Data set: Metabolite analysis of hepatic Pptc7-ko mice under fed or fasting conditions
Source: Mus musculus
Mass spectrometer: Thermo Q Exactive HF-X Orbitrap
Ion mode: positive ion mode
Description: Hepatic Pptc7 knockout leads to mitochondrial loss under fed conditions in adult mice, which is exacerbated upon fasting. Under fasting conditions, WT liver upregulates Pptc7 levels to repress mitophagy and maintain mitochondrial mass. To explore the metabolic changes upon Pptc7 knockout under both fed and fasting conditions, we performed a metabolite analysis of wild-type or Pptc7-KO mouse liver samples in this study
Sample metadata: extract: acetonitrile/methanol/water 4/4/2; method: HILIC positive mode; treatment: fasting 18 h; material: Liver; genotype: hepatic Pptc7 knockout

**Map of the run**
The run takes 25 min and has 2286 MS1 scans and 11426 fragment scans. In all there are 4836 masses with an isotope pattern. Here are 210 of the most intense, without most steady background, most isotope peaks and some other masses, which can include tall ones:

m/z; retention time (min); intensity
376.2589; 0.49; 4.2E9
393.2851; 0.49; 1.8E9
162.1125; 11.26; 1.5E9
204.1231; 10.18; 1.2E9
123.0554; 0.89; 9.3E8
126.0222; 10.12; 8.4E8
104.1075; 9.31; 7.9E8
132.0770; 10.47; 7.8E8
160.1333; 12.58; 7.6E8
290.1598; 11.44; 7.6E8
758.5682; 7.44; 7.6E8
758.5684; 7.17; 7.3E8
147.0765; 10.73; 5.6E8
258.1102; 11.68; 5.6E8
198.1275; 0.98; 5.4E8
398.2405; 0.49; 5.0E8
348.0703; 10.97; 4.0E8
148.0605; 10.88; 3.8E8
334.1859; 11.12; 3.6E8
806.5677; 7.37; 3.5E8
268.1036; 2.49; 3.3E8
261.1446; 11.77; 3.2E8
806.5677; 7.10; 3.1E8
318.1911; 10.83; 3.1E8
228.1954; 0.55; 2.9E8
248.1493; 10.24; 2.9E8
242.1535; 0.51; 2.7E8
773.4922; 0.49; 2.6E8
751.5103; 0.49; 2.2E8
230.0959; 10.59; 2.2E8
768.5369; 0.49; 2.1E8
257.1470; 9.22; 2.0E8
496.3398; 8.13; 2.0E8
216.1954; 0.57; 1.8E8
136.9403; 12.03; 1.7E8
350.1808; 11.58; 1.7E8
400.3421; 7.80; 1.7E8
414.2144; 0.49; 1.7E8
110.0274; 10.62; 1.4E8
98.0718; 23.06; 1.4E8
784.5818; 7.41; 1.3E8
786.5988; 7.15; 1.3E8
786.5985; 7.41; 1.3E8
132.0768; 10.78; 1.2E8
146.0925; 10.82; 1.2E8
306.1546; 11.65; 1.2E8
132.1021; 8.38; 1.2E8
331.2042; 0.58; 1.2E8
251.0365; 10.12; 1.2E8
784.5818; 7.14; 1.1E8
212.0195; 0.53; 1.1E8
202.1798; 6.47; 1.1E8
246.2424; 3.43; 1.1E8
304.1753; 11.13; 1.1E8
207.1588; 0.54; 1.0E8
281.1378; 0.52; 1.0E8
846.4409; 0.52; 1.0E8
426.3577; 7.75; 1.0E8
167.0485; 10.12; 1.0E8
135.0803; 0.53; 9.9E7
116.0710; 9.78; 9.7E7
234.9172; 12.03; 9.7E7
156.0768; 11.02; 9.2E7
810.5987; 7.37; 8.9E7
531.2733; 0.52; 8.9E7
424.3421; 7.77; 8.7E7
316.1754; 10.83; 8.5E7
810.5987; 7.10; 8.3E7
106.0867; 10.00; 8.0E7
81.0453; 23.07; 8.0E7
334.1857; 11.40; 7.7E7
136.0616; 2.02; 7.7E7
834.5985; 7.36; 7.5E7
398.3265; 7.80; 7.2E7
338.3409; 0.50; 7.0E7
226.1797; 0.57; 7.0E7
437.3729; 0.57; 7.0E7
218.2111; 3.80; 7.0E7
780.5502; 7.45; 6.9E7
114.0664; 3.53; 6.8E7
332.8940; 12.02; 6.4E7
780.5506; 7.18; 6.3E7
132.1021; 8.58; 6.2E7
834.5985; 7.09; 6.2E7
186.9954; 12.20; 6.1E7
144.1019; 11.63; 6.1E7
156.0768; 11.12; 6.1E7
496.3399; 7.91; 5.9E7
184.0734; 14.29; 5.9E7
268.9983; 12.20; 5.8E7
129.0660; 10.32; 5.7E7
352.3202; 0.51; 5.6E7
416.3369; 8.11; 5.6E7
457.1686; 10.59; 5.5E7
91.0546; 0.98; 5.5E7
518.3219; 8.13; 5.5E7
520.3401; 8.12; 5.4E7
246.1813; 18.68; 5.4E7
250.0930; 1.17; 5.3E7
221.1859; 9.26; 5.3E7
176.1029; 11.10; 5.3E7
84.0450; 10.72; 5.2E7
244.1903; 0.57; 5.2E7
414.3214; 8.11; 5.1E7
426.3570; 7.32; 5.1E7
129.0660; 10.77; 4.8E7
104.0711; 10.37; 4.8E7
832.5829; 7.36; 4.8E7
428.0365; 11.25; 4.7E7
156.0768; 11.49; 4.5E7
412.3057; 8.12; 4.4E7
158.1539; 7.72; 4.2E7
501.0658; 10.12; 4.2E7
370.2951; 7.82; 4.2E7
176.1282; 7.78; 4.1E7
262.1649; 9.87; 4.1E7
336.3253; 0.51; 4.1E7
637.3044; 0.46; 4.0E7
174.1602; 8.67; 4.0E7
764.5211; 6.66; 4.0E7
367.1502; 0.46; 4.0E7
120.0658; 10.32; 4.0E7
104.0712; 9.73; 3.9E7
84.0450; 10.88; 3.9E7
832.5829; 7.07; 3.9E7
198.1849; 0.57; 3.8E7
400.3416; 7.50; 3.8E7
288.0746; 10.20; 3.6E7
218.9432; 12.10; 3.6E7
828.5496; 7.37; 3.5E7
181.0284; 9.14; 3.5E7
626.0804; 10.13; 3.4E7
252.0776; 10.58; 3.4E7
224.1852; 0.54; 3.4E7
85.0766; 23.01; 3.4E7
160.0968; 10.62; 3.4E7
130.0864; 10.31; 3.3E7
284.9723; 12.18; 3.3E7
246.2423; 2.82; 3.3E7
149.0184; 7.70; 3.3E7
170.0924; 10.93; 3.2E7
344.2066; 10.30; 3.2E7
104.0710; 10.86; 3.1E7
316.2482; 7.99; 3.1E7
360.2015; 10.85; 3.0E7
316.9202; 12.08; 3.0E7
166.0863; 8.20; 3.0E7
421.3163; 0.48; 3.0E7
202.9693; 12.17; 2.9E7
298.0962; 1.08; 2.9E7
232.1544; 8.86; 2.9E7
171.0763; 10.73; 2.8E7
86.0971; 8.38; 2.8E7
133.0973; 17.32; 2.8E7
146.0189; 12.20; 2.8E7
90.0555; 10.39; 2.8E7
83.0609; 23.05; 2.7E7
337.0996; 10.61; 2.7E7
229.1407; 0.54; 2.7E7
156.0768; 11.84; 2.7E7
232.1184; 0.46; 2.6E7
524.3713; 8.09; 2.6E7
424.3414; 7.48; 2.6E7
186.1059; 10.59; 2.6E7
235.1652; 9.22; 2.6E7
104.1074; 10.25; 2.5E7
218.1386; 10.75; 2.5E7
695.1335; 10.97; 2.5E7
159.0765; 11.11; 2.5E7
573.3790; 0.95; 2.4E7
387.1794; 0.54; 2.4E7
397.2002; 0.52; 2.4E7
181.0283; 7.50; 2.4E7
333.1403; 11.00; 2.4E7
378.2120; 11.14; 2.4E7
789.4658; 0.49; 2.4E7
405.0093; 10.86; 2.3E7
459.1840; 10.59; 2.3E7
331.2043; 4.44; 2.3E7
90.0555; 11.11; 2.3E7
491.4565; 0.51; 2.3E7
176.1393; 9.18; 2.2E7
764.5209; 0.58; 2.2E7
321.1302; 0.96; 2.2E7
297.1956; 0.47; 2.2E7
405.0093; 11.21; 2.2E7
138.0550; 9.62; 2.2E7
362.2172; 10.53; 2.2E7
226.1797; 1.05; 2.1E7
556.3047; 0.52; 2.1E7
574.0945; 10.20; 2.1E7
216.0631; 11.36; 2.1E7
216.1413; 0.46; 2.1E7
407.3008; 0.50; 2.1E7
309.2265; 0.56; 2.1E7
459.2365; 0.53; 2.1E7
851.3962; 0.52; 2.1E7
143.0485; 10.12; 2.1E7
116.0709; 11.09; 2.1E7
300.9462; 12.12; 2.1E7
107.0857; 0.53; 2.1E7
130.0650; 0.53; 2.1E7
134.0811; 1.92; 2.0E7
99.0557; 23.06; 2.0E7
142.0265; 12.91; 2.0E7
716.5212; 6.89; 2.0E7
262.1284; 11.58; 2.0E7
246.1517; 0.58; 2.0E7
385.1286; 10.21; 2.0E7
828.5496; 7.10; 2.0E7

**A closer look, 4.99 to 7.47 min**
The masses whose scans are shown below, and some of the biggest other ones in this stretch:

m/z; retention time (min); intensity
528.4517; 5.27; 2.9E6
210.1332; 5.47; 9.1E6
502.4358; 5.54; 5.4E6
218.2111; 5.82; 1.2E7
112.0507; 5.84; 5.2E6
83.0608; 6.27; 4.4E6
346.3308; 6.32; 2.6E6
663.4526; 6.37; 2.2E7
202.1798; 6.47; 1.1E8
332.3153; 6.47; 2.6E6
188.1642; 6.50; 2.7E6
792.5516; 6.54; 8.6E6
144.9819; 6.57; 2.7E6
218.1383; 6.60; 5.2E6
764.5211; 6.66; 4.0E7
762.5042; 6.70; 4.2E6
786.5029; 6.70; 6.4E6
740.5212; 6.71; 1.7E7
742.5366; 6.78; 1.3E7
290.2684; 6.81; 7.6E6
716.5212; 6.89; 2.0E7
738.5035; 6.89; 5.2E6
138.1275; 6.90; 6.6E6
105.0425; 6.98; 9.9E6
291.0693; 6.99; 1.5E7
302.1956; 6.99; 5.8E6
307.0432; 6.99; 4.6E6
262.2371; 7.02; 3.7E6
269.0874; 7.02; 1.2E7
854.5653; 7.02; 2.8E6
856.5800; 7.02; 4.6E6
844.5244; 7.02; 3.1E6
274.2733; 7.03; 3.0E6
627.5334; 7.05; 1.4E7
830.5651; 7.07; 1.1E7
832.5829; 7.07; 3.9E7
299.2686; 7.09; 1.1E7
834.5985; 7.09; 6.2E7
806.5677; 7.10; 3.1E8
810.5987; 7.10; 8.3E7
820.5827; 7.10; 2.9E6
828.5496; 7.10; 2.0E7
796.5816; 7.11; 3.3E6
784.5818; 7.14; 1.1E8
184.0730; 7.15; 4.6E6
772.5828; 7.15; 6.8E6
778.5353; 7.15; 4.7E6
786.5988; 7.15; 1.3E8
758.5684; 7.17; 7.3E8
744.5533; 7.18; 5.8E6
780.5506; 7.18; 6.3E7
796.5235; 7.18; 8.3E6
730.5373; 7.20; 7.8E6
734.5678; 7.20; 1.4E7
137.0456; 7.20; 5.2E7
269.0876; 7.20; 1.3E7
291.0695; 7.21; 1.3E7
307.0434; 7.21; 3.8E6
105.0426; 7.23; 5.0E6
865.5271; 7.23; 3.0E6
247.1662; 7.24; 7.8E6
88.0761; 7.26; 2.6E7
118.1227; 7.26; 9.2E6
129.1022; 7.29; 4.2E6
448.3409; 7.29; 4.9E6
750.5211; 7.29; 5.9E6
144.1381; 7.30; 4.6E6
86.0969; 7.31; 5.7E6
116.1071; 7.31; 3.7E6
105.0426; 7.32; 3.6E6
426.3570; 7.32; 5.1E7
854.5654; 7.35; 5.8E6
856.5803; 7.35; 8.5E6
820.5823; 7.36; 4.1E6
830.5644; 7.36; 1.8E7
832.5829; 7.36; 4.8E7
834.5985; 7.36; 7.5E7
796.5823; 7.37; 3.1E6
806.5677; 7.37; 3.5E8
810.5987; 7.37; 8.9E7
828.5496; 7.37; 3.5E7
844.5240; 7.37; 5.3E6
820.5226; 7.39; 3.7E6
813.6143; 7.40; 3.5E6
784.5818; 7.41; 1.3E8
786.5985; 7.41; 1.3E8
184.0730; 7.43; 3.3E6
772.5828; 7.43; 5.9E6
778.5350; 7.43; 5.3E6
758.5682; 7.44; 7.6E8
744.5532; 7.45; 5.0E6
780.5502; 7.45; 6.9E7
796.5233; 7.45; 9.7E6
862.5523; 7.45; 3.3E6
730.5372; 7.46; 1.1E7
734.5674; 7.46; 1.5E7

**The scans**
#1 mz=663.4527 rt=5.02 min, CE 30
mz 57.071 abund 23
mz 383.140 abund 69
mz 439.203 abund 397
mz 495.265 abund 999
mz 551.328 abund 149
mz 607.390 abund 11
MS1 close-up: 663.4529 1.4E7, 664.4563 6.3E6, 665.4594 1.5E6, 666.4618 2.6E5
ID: Putatively Tris(2,4-di-tert-butylphenyl)phosphate (C42H63O4P, [M+H]+): CC(C)(C)c1ccc(OP(=O)(Oc2ccc(C(C)(C)C)cc2C(C)(C)C)Oc2ccc(C(C)(C)C)cc2C(C)(C)C)c(C(C)(C)C)c1. Belongs to Organic acids and derivatives > Organic phosphoric acids and derivatives.

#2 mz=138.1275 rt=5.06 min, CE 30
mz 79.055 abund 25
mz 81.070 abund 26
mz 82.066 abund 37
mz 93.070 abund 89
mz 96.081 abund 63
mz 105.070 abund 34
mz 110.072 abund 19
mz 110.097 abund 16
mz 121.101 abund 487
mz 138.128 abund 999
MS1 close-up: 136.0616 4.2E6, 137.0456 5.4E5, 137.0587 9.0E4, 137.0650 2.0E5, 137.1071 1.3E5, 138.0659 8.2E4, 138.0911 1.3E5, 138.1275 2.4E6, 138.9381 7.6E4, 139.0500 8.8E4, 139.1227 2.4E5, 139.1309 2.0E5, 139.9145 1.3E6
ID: The ion is C9H16N+.

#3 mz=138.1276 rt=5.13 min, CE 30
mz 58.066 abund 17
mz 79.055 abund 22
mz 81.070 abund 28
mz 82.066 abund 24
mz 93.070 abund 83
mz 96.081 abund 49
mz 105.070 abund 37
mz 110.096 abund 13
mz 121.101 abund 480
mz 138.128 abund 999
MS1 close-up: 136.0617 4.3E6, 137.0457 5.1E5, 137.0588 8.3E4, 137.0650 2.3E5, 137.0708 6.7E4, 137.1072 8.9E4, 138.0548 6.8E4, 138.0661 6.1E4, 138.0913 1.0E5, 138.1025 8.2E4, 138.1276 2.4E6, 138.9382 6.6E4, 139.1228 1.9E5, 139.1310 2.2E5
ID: The ion is C9H16N+.

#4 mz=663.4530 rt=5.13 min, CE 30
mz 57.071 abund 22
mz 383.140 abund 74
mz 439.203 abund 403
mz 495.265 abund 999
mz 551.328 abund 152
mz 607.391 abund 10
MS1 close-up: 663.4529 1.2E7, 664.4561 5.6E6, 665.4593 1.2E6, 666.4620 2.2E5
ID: Neutral formula C42H63O4P ([M+H]+); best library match Tris(2,4-di-tert-butylphenyl)phosphate, SMILES CC(C)(C)c1cc(C(C)(C)C)ccc1OP(=O)(Oc1ccc(C(C)(C)C)cc1C(C)(C)C)Oc1ccc(C(C)(C)C)cc1C(C)(C)C.

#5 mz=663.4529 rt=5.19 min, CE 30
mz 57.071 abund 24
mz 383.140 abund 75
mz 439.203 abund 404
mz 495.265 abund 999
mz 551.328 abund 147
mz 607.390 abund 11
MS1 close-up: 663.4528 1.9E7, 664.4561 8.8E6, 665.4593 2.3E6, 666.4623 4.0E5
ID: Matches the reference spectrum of Tris(2,4-di-tert-butylphenyl)phosphate. Formula C42H63O4P, ion [M+H]+, structure c1cc(OP(=O)(Oc2ccc(C(C)(C)C)cc2C(C)(C)C)Oc2ccc(C(C)(C)C)cc2C(C)(C)C)c(C(C)(C)C)cc1C(C)(C)C. Class: Organic acids and derivatives / Organic phosphoric acids and derivatives.

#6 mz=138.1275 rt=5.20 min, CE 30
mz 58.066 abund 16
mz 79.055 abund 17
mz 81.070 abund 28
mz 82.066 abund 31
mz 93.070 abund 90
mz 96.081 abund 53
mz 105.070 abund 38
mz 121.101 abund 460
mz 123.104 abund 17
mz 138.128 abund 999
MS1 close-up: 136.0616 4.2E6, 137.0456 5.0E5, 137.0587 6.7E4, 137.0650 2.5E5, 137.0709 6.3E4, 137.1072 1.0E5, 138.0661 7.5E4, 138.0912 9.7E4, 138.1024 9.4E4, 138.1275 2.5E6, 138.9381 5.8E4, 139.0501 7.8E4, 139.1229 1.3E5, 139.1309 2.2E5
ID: The ion is C9H16N+.

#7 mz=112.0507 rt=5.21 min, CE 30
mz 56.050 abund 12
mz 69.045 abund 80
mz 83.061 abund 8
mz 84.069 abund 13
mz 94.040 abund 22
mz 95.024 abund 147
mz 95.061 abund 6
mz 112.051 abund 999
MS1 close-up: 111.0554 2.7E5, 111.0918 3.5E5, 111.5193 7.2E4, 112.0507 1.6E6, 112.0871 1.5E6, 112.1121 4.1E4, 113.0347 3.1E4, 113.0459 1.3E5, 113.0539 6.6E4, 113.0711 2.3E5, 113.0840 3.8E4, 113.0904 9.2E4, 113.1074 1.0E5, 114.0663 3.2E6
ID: The ion is C4H6N3O+. Class: Diazines. Possibly formed in the source.

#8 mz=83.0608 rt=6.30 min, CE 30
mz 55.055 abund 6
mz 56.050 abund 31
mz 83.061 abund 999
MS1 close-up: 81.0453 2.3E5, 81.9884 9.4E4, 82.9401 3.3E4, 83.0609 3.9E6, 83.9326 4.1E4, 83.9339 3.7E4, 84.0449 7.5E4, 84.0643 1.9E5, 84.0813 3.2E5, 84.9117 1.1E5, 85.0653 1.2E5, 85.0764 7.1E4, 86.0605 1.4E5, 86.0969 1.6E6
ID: Losses from the precursor: HCN to 56.050. The ion is C4H7N2+. Possibly formed in the source.

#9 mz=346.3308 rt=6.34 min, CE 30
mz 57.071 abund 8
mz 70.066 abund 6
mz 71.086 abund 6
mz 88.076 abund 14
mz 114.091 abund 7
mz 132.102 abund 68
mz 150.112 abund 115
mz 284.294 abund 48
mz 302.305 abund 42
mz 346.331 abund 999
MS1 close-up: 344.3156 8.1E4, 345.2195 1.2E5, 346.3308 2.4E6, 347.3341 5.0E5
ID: C20H44NO3+; most likely C20H44NO3 as [M]+. No structure assigned.
Possible structures for C20H44NO3 [M]+ (probability):
- tris(2-hydroxyethyl)-tetradecylazanium, CCCCCCCCCCCCCC[N+](CCO)(CCO)CCO 50%
- something else 50%

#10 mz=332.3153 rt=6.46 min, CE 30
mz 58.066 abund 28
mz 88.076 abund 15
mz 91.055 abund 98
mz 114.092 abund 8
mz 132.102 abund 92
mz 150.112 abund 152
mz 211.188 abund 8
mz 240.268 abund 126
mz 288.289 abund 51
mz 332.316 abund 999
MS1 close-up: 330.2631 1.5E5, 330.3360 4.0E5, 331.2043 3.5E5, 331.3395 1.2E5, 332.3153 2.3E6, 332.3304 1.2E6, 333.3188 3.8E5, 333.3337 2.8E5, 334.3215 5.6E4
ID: The ion is C19H42NO3+.

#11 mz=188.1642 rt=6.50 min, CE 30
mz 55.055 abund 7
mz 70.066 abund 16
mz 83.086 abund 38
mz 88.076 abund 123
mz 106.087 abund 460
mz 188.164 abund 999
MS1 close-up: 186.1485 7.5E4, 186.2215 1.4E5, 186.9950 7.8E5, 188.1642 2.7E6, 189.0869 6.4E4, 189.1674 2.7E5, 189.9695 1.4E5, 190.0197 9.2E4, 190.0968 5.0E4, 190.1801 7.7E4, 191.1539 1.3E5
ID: C10H22NO2+; most likely C10H21NO2 as [M+H]+. No structure assigned. Class: Organonitrogen compounds.
Possible structures for C10H21NO2 [M+H]+ (probability):
- Cyclohexyldiethanolamine, OCCN(CCO)C1CCCCC1 39%
- something else 61%

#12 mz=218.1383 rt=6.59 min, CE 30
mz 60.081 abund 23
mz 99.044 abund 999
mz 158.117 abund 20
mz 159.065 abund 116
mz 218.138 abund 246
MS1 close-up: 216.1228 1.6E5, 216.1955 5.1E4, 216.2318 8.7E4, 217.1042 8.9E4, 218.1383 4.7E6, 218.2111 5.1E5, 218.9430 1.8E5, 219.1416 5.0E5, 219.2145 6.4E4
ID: The ion is C10H20NO4+.
Possible structures (probability):
- [(2R)-2-acetyloxy-4-methoxy-4-oxobutyl]-trimethylazanium, COC(=O)CC(C[N+](C)(C)C)OC(C)=O as [M]+ 26%
- [(3S)-3-acetyloxy-4-carboxybutyl]-trimethylazanium, CC(=O)OC(CC[N+](C)(C)C)CC(=O)[O-] as [M]+ 8%
- something else 66%

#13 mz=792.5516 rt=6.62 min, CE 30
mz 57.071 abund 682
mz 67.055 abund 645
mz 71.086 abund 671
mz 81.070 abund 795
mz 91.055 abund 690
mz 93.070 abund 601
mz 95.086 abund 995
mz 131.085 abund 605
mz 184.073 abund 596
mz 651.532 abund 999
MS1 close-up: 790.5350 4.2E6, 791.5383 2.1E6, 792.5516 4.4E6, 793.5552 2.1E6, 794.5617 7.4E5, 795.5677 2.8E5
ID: Losses from the precursor: C2H8NO4P to 651.532. The ion is C45H79NO8P+. Class: Glycerophospholipids.

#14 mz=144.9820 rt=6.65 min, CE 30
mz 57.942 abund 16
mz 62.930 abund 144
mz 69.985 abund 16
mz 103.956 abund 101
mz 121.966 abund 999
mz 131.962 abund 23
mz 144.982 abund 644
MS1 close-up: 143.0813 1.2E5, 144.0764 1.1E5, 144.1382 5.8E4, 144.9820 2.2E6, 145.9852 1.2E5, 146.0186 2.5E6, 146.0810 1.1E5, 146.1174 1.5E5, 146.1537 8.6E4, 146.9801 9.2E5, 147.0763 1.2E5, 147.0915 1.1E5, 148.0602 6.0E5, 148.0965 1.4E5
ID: Reads as inorganic or metal-containing ion.

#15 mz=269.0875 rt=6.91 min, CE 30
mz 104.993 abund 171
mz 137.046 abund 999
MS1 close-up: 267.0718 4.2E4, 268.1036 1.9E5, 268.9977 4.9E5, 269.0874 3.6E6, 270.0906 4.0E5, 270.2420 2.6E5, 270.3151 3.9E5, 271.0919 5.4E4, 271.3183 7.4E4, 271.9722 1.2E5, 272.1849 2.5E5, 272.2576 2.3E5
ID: Losses from the precursor: C5H8O4 to 137.046. Likely Inosine, O=c1nc[nH]c2c1ncn2C1OC(CO)C(O)C1O (C10H12N4O5, [M+H]+). Class: Purine nucleosides.
Possible structures for C10H12N4O5 [M+H]+ (probability):
- Inosine, O=c1nc[nH]c2c1ncn2C1OC(CO)C(O)C1O 74%
- Allopurinol riboside, OCC1OC(n2ncc3c(O)ncnc32)C(O)C1O 8%
- something else 18%

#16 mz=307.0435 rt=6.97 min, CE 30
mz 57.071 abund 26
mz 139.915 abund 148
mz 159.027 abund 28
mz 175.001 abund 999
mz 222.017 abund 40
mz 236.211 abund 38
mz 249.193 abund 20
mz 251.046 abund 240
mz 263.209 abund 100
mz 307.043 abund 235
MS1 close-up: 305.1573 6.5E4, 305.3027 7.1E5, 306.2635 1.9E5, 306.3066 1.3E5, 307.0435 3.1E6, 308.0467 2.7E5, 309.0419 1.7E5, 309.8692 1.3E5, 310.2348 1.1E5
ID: Comes out with scan 15, and together they fit one molecule, C10H12N4O5, as [M+H]+ there and [M+K]+ here. Losses from the precursor: C5H8O4 to 175.001. [M+K]+ of C10H12N4O5; best candidate, uncertain: Inosine, O=c1nc[nH]c2c1ncn2C1OC(CO)C(O)C1O. Another ion of the same compound would help confirm this.

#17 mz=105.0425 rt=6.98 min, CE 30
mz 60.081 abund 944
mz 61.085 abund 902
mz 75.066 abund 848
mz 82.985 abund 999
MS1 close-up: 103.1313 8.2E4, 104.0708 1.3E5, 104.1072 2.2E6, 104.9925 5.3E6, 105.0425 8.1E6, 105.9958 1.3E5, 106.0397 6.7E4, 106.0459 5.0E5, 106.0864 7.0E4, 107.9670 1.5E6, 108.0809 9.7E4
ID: Tentative composition C4H6N2Na+. Another ion of the same compound would help confirm this.

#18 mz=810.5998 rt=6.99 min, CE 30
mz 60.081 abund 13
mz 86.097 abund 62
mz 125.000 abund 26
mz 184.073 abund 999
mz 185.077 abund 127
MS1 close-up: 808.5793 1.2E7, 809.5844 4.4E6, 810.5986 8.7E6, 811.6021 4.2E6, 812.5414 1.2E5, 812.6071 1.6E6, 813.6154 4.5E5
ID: Level 3: PC 38:4 | C46H84NO8P | [M+H]+.

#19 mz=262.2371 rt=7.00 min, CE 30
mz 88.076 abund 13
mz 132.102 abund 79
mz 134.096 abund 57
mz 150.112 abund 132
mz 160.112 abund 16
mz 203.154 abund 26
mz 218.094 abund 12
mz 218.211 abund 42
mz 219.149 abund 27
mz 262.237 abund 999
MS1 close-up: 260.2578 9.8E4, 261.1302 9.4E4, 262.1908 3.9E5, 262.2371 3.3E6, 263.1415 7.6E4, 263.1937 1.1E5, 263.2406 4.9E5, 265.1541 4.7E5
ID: Likely tris(2-hydroxyethyl)-octylazanium, CCCCCCCC[N+](CCO)(CCO)CCO (C14H32NO3, [M]+). Class: Organonitrogen compounds.
Possible structures for C14H32NO3 [M]+ (probability):
- tris(2-hydroxyethyl)-octylazanium, CCCCCCCC[N+](CCO)(CCO)CCO 77%
- something else 23%

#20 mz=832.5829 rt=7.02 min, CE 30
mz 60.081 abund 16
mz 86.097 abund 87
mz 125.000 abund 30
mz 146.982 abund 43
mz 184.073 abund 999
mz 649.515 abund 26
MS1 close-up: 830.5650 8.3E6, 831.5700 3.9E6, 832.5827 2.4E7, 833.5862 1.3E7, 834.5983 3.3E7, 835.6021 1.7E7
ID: Elutes with scan 18, and the two masses fit one molecule, C46H84NO8P, as [M+H]+ there and [M+Na]+ here. So this ion is probably C46H84NNaO8P+.

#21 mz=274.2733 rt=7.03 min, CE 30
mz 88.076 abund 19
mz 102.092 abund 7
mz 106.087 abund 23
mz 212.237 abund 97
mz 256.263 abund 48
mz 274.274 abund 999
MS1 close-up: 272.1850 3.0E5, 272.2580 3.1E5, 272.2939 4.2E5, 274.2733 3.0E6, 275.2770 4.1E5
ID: C16H36NO2+; most likely C16H35NO2 as [M+H]+. No structure assigned.
Possible structures (probability):
- Palmitic acid, CCCCCCCCCCCCCCCC(=O)O as [M+NH4]+ 12%
- Lauryldiethanolamine, CCCCCCCCCCCCN(CCO)CCO as [M+H]+ 5%
- something else 83%

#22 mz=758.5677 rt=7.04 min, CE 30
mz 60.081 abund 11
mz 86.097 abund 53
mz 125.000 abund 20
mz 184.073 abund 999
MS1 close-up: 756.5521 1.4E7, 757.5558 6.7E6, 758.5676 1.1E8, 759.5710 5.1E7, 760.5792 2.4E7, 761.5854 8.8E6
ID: Lipid PC 34:2 (C42H80NO8P, [M+H]+); chains and positions are not fixed.

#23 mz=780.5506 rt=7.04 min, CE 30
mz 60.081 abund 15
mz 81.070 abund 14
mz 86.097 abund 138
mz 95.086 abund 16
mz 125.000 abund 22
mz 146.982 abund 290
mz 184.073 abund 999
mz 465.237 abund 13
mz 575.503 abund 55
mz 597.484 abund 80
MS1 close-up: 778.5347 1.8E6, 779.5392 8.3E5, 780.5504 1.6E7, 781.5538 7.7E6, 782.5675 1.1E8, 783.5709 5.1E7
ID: Comes out with scan 22, and together they fit one molecule, C42H80NO8P, as [M+H]+ there and [M+Na]+ here. That would make the ion C42H80NNaO8P+.

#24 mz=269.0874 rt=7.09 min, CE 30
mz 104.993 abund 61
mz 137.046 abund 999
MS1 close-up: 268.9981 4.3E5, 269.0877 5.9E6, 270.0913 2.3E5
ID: Losses from the precursor: C5H8O4 to 137.046. Likely Inosine, O=c1nc[nH]c2c1ncn2C1OC(CO)C(O)C1O (C10H12N4O5, [M+H]+). Class: Purine nucleosides.
Possible structures for C10H12N4O5 [M+H]+ (probability):
- Inosine, O=c1nc[nH]c2c1ncn2C1OC(CO)C(O)C1O 74%
- Allopurinol riboside, OCC1OC(n2ncc3c(O)ncnc32)C(O)C1O 8%
- something else 18%

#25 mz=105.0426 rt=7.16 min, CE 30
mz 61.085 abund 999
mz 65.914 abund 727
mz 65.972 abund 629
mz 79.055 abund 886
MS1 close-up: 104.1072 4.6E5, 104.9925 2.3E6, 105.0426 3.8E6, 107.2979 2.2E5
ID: The ion is C4H6N2Na+. Another ion of the same compound would help confirm this.

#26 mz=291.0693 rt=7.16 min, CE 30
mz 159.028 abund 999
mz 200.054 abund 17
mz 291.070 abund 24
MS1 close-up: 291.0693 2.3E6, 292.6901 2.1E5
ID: Appears at about the same time as scan 24, and the two masses fit one molecule, C10H12N4O5, as [M+H]+ there and [M+Na]+ here. Losses from the precursor: C5H8O4 to 159.028. [M+Na]+ of C10H12N4O5; best candidate, uncertain: Inosine, O=c1nc[nH]c2c1ncn2C1OC(CO)C(O)C1O. Another ion of the same compound would help confirm this.

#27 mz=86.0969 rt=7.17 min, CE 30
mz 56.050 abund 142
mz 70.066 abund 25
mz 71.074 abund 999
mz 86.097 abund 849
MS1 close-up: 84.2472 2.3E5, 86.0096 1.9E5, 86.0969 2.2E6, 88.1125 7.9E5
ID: Tentative composition C5H12N+. Possibly formed in the source.

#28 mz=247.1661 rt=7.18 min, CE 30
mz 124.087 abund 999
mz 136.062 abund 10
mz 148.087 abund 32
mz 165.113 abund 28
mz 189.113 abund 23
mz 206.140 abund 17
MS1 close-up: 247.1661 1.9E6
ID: Tentative composition C12H19N6+.

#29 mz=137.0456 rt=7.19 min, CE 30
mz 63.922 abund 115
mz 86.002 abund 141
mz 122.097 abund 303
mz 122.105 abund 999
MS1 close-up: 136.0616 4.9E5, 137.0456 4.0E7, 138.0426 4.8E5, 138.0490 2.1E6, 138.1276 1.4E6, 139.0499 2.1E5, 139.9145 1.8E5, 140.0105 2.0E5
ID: Tentative composition C5H5N4O+. Much of the strong signal is not assigned to this ion.

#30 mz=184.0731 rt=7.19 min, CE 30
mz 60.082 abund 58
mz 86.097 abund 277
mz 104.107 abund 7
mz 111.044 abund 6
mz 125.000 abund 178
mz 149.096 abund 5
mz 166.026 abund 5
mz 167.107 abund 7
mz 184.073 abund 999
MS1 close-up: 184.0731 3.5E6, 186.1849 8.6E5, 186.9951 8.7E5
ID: Comes out with scan 22, which has this ion among its fragments, so it may be a piece formed before the scan. Without that clue: Losses from the precursor: C3H9N to 125.000, H3PO4 to 86.097. The ion is C5H15NO4P+.
Possible structures for C5H14NO4P [M]+ (probability):
- Phosphocholine, C[N+](C)(C)CCOP(=O)([O-])O 48%
- something else 52%

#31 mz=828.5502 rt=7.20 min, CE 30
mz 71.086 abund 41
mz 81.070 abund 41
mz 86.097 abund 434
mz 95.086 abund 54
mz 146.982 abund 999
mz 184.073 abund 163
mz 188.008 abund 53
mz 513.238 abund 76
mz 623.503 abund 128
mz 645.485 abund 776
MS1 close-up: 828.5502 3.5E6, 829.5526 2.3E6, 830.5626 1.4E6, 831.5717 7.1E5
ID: C46H80NNaO8P+; most likely C46H80NO8P as [M+Na]+. No structure assigned. Class: Glycerophospholipids.

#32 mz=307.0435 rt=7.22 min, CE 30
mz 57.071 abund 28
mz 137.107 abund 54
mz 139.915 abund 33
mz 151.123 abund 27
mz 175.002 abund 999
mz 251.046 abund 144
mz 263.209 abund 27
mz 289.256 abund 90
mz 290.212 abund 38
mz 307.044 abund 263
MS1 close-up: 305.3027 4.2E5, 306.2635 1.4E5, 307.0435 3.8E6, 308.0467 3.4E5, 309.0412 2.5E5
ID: Appears at about the same time as scan 24, and together they fit one molecule, C10H12N4O5, as [M+H]+ there and [M+K]+ here. Losses from the precursor: C5H8O4 to 175.002. [M+K]+ of C10H12N4O5; best candidate, uncertain: Inosine, O=c1nc[nH]c2c1ncn2C1OC(CO)C(O)C1O. Another ion of the same compound would help confirm this.

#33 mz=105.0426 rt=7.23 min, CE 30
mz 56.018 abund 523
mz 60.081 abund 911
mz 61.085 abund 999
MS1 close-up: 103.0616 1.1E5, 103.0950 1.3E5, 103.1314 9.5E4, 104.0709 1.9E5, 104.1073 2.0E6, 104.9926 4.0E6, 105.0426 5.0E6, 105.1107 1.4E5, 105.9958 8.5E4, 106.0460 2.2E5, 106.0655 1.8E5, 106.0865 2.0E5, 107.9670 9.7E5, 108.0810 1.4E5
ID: Tentative composition C4H6N2Na+. Another ion of the same compound would help confirm this.

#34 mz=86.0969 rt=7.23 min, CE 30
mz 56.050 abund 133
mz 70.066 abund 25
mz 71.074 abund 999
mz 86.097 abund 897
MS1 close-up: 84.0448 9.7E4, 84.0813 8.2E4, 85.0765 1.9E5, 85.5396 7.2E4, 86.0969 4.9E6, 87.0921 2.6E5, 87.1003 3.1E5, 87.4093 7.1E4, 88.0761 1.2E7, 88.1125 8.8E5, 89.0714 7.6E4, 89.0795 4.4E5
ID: Tentative composition C5H12N+. Possibly formed in the source.

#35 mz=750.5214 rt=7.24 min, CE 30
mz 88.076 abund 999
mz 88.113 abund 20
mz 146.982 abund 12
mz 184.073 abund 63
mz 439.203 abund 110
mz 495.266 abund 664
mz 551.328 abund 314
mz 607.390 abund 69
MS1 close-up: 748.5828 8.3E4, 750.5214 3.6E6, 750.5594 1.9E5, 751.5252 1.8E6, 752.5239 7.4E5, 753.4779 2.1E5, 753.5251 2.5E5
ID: Small ions: 88.076 C4H10NO+. Candidate ion formulas, none certain: C46H73NO5P+ 0.10. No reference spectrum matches.

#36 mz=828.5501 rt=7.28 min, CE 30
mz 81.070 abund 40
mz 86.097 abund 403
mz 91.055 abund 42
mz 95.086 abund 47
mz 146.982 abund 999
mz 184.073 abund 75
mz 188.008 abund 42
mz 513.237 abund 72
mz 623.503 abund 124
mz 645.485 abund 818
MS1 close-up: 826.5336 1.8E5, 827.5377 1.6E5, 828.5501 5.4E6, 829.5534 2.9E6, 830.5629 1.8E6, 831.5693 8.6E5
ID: C46H80NNaO8P+; most likely C46H80NO8P as [M+Na]+. No structure assigned.

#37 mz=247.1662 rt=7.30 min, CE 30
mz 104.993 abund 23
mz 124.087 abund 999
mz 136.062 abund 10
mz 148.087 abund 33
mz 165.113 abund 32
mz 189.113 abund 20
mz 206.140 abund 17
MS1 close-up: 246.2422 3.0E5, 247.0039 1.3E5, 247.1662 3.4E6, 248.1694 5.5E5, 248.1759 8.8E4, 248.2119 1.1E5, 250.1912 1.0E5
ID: Tentative composition C12H19N6+.

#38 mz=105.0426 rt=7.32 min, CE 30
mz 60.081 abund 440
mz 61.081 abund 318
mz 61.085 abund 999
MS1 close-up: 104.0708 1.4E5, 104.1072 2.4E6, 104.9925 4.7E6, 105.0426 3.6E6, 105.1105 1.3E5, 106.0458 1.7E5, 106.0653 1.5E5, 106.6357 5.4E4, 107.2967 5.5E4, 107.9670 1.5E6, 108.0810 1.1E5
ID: The ion is C4H6N2Na+. Another ion of the same compound would help confirm this. The spectrum may be mixed.

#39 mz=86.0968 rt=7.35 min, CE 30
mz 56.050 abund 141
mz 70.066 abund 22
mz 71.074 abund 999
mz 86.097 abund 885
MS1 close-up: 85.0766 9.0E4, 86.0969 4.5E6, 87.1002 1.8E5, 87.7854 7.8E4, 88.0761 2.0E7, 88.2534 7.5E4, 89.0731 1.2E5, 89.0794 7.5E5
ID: Tentative composition C5H12N+. Possibly formed in the source.

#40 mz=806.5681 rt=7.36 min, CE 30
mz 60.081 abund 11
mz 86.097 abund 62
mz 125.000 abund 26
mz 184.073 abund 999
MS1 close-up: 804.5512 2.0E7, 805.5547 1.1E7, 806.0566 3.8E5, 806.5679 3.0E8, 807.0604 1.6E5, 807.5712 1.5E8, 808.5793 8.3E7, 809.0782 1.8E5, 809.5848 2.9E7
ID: Comes out with scan 31, and the two masses fit one molecule, C46H80NO8P, as [M+Na]+ there and [M+H]+ here. Lipid PC 38:6 (C46H80NO8P, [M+H]+); chains and positions are not fixed.

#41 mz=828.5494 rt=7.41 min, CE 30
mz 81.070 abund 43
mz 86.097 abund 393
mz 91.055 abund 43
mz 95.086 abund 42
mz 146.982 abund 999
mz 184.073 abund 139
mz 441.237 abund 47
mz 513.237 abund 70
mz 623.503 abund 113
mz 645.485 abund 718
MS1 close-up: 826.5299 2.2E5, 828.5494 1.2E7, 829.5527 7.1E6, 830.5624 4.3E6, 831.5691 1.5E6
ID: Comes out with scan 40, and the two masses fit one molecule, C46H80NO8P, as [M+H]+ there and [M+Na]+ here. The ion is then C46H80NNaO8P+.

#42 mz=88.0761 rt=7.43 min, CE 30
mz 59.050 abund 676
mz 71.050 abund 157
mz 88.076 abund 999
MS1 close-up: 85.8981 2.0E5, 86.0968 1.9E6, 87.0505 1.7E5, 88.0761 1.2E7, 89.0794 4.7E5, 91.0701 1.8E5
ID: Losses from the precursor: NH3 to 71.050. Tentative composition C4H10NO+. This scan alone may not settle the call.

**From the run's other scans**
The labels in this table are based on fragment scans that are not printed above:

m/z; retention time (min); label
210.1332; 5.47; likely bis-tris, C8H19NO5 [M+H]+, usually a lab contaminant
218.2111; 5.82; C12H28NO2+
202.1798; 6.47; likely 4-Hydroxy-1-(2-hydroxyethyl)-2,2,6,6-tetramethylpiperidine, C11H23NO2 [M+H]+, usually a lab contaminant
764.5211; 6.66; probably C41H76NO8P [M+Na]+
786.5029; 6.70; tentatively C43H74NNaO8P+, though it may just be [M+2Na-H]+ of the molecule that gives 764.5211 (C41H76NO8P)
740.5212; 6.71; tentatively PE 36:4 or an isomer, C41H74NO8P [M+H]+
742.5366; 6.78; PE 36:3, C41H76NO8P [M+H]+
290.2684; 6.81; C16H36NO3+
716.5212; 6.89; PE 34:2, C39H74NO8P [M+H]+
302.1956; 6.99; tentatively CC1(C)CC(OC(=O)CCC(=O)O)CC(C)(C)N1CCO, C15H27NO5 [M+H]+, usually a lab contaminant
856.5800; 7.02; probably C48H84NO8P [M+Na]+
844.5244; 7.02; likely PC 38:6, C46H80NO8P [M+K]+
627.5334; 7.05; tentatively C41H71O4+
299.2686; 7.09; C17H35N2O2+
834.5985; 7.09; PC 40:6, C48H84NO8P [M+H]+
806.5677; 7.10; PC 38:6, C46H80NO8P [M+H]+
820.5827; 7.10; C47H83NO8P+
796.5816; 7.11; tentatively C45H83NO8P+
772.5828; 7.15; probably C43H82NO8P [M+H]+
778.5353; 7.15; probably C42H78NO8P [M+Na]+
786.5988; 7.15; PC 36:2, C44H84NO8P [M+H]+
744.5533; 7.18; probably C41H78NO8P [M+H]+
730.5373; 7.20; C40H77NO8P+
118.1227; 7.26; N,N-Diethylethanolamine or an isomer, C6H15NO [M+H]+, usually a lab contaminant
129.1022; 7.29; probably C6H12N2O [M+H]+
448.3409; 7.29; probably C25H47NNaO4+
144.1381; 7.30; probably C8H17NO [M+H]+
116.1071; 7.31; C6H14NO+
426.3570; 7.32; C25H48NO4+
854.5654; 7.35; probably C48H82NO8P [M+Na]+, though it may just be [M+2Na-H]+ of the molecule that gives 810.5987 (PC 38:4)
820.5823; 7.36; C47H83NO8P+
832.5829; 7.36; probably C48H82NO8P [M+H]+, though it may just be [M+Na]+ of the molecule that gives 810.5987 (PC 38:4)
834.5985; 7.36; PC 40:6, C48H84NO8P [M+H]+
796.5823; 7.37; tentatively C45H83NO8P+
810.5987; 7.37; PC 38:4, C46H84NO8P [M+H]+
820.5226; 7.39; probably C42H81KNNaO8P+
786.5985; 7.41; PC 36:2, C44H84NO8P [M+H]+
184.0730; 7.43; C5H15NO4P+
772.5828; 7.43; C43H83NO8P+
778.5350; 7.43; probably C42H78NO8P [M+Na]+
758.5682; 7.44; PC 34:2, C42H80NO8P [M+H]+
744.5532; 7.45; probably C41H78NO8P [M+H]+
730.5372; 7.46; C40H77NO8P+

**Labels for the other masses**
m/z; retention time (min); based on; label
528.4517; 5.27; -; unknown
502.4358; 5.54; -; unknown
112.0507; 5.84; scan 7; C4H6N3O+
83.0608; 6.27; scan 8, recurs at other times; probably C4H7N2+ (perhaps background, or a peak's tail)
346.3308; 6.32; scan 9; probably C20H44NO3 [M]+
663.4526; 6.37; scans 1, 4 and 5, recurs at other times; putatively Tris(2,4-di-tert-butylphenyl)phosphate, C42H63O4P [M+H]+, usually a lab contaminant (perhaps background, or a peak's tail)
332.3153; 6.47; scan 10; C19H42NO3+
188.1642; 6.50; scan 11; probably C10H21NO2 [M+H]+
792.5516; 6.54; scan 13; C45H79NO8P+
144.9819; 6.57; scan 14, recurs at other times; probably an inorganic or metal-containing ion (perhaps background, or a peak's tail)
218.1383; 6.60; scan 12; C10H20NO4+
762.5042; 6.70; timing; probably [M+Na]+ of the molecule that gives 740.5212 (tentatively PE 36:4 or an isomer)
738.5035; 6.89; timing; probably [M+Na]+ of the molecule that gives 716.5212 (PE 34:2)
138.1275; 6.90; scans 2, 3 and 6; C9H16N+
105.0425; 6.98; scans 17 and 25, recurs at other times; tentatively C4H6N2Na+ (perhaps background, or a peak's tail)
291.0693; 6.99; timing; probably [M+Na]+ of the molecule that gives 269.0874 (likely Inosine)
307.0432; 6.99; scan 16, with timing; probably [M+K]+ of the molecule that gives 269.0874 (likely Inosine)
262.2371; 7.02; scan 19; likely tris(2-hydroxyethyl)-octylazanium, C14H32NO3 [M]+, usually a lab contaminant
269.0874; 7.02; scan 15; likely Inosine, C10H12N4O5 [M+H]+
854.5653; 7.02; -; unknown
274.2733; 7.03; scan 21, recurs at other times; probably C16H35NO2 [M+H]+ (perhaps background, or a peak's tail)
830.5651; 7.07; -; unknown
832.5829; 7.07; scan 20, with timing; probably [M+Na]+ of the molecule that gives 810.5987 (PC 38:4)
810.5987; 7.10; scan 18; PC 38:4, C46H84NO8P [M+H]+
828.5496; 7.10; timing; probably [M+Na]+ of the molecule that gives 806.5677 (PC 38:6)
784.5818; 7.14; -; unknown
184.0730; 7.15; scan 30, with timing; C5H15NO4P+, probably an in-source fragment of the molecule that gives 758.5684 (PC 34:2)
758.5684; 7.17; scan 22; PC 34:2, C42H80NO8P [M+H]+
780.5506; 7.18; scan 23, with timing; probably [M+Na]+ of the molecule that gives 758.5684 (PC 34:2)
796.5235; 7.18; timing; probably [M+K]+ of the molecule that gives 758.5684 (PC 34:2)
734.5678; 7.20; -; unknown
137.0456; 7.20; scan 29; tentatively C5H5N4O+ (the spectrum may be mixed)
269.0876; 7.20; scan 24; likely Inosine, C10H12N4O5 [M+H]+
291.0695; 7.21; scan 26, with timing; probably [M+Na]+ of the molecule that gives 269.0876 (likely Inosine)
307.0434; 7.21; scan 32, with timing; probably [M+K]+ of the molecule that gives 269.0876 (likely Inosine)
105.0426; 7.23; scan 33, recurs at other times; tentatively C4H6N2Na+ (perhaps background, or a peak's tail)
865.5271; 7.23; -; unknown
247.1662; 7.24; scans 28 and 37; tentatively C12H19N6+
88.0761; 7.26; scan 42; tentatively C4H10NO+
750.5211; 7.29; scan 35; unknown
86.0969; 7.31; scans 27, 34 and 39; tentatively C5H12N+
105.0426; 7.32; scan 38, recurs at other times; probably C4H6N2Na+ (the spectrum may be mixed) (perhaps background, or a peak's tail)
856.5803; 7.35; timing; probably [M+Na]+ of the molecule that gives 834.5985 (PC 40:6)
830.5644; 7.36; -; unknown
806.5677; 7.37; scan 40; PC 38:6, C46H80NO8P [M+H]+
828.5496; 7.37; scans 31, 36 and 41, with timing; probably [M+Na]+ of the molecule that gives 806.5677 (PC 38:6)
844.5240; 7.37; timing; probably [M+K]+ of the molecule that gives 806.5677 (PC 38:6)
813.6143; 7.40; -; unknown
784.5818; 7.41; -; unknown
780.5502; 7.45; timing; probably [M+Na]+ of the molecule that gives 758.5682 (PC 34:2)
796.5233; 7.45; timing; probably [M+K]+ of the molecule that gives 758.5682 (PC 34:2)
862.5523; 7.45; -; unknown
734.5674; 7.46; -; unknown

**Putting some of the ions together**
- At 6.71 min, 2 masses probably come from one molecule, tentatively PE 36:4 or an isomer (C41H74NO8P): 740.5212 [M+H]+ and 762.5042 [M+Na]+.
- At 6.89 min, 2 masses probably come from one molecule, PE 34:2 (C39H74NO8P): 716.5212 [M+H]+ and 738.5035 [M+Na]+.
- At 7.02 min, 3 masses probably come from one molecule, likely Inosine (C10H12N4O5): 269.0874 [M+H]+, 291.0693 [M+Na]+ and 307.0432 [M+K]+.
- At 7.10 min, 2 masses probably come from one molecule, PC 38:4 (C46H84NO8P): 810.5987 [M+H]+ and 832.5829 [M+Na]+.
- At 7.10 min, 2 masses probably come from one molecule, PC 38:6 (C46H80NO8P): 806.5677 [M+H]+ and 828.5496 [M+Na]+.
- At 7.17 min, 4 masses probably come from one molecule, PC 34:2 (C42H80NO8P): 758.5684 [M+H]+, 780.5506 [M+Na]+, 796.5235 [M+K]+ and 184.0730 fragment.
- At 7.20 min, 3 masses probably come from one molecule, likely Inosine (C10H12N4O5): 269.0876 [M+H]+, 291.0695 [M+Na]+ and 307.0434 [M+K]+.
- At 7.36 min, 2 masses probably come from one molecule, PC 40:6 (C48H84NO8P): 834.5985 [M+H]+ and 856.5803 [M+Na]+.
- At 7.37 min, 3 masses probably come from one molecule, PC 38:6 (C46H80NO8P): 806.5677 [M+H]+, 828.5496 [M+Na]+ and 844.5240 [M+K]+.
- At 7.44 min, 3 masses probably come from one molecule, PC 34:2 (C42H80NO8P): 758.5682 [M+H]+, 780.5502 [M+Na]+ and 796.5233 [M+K]+.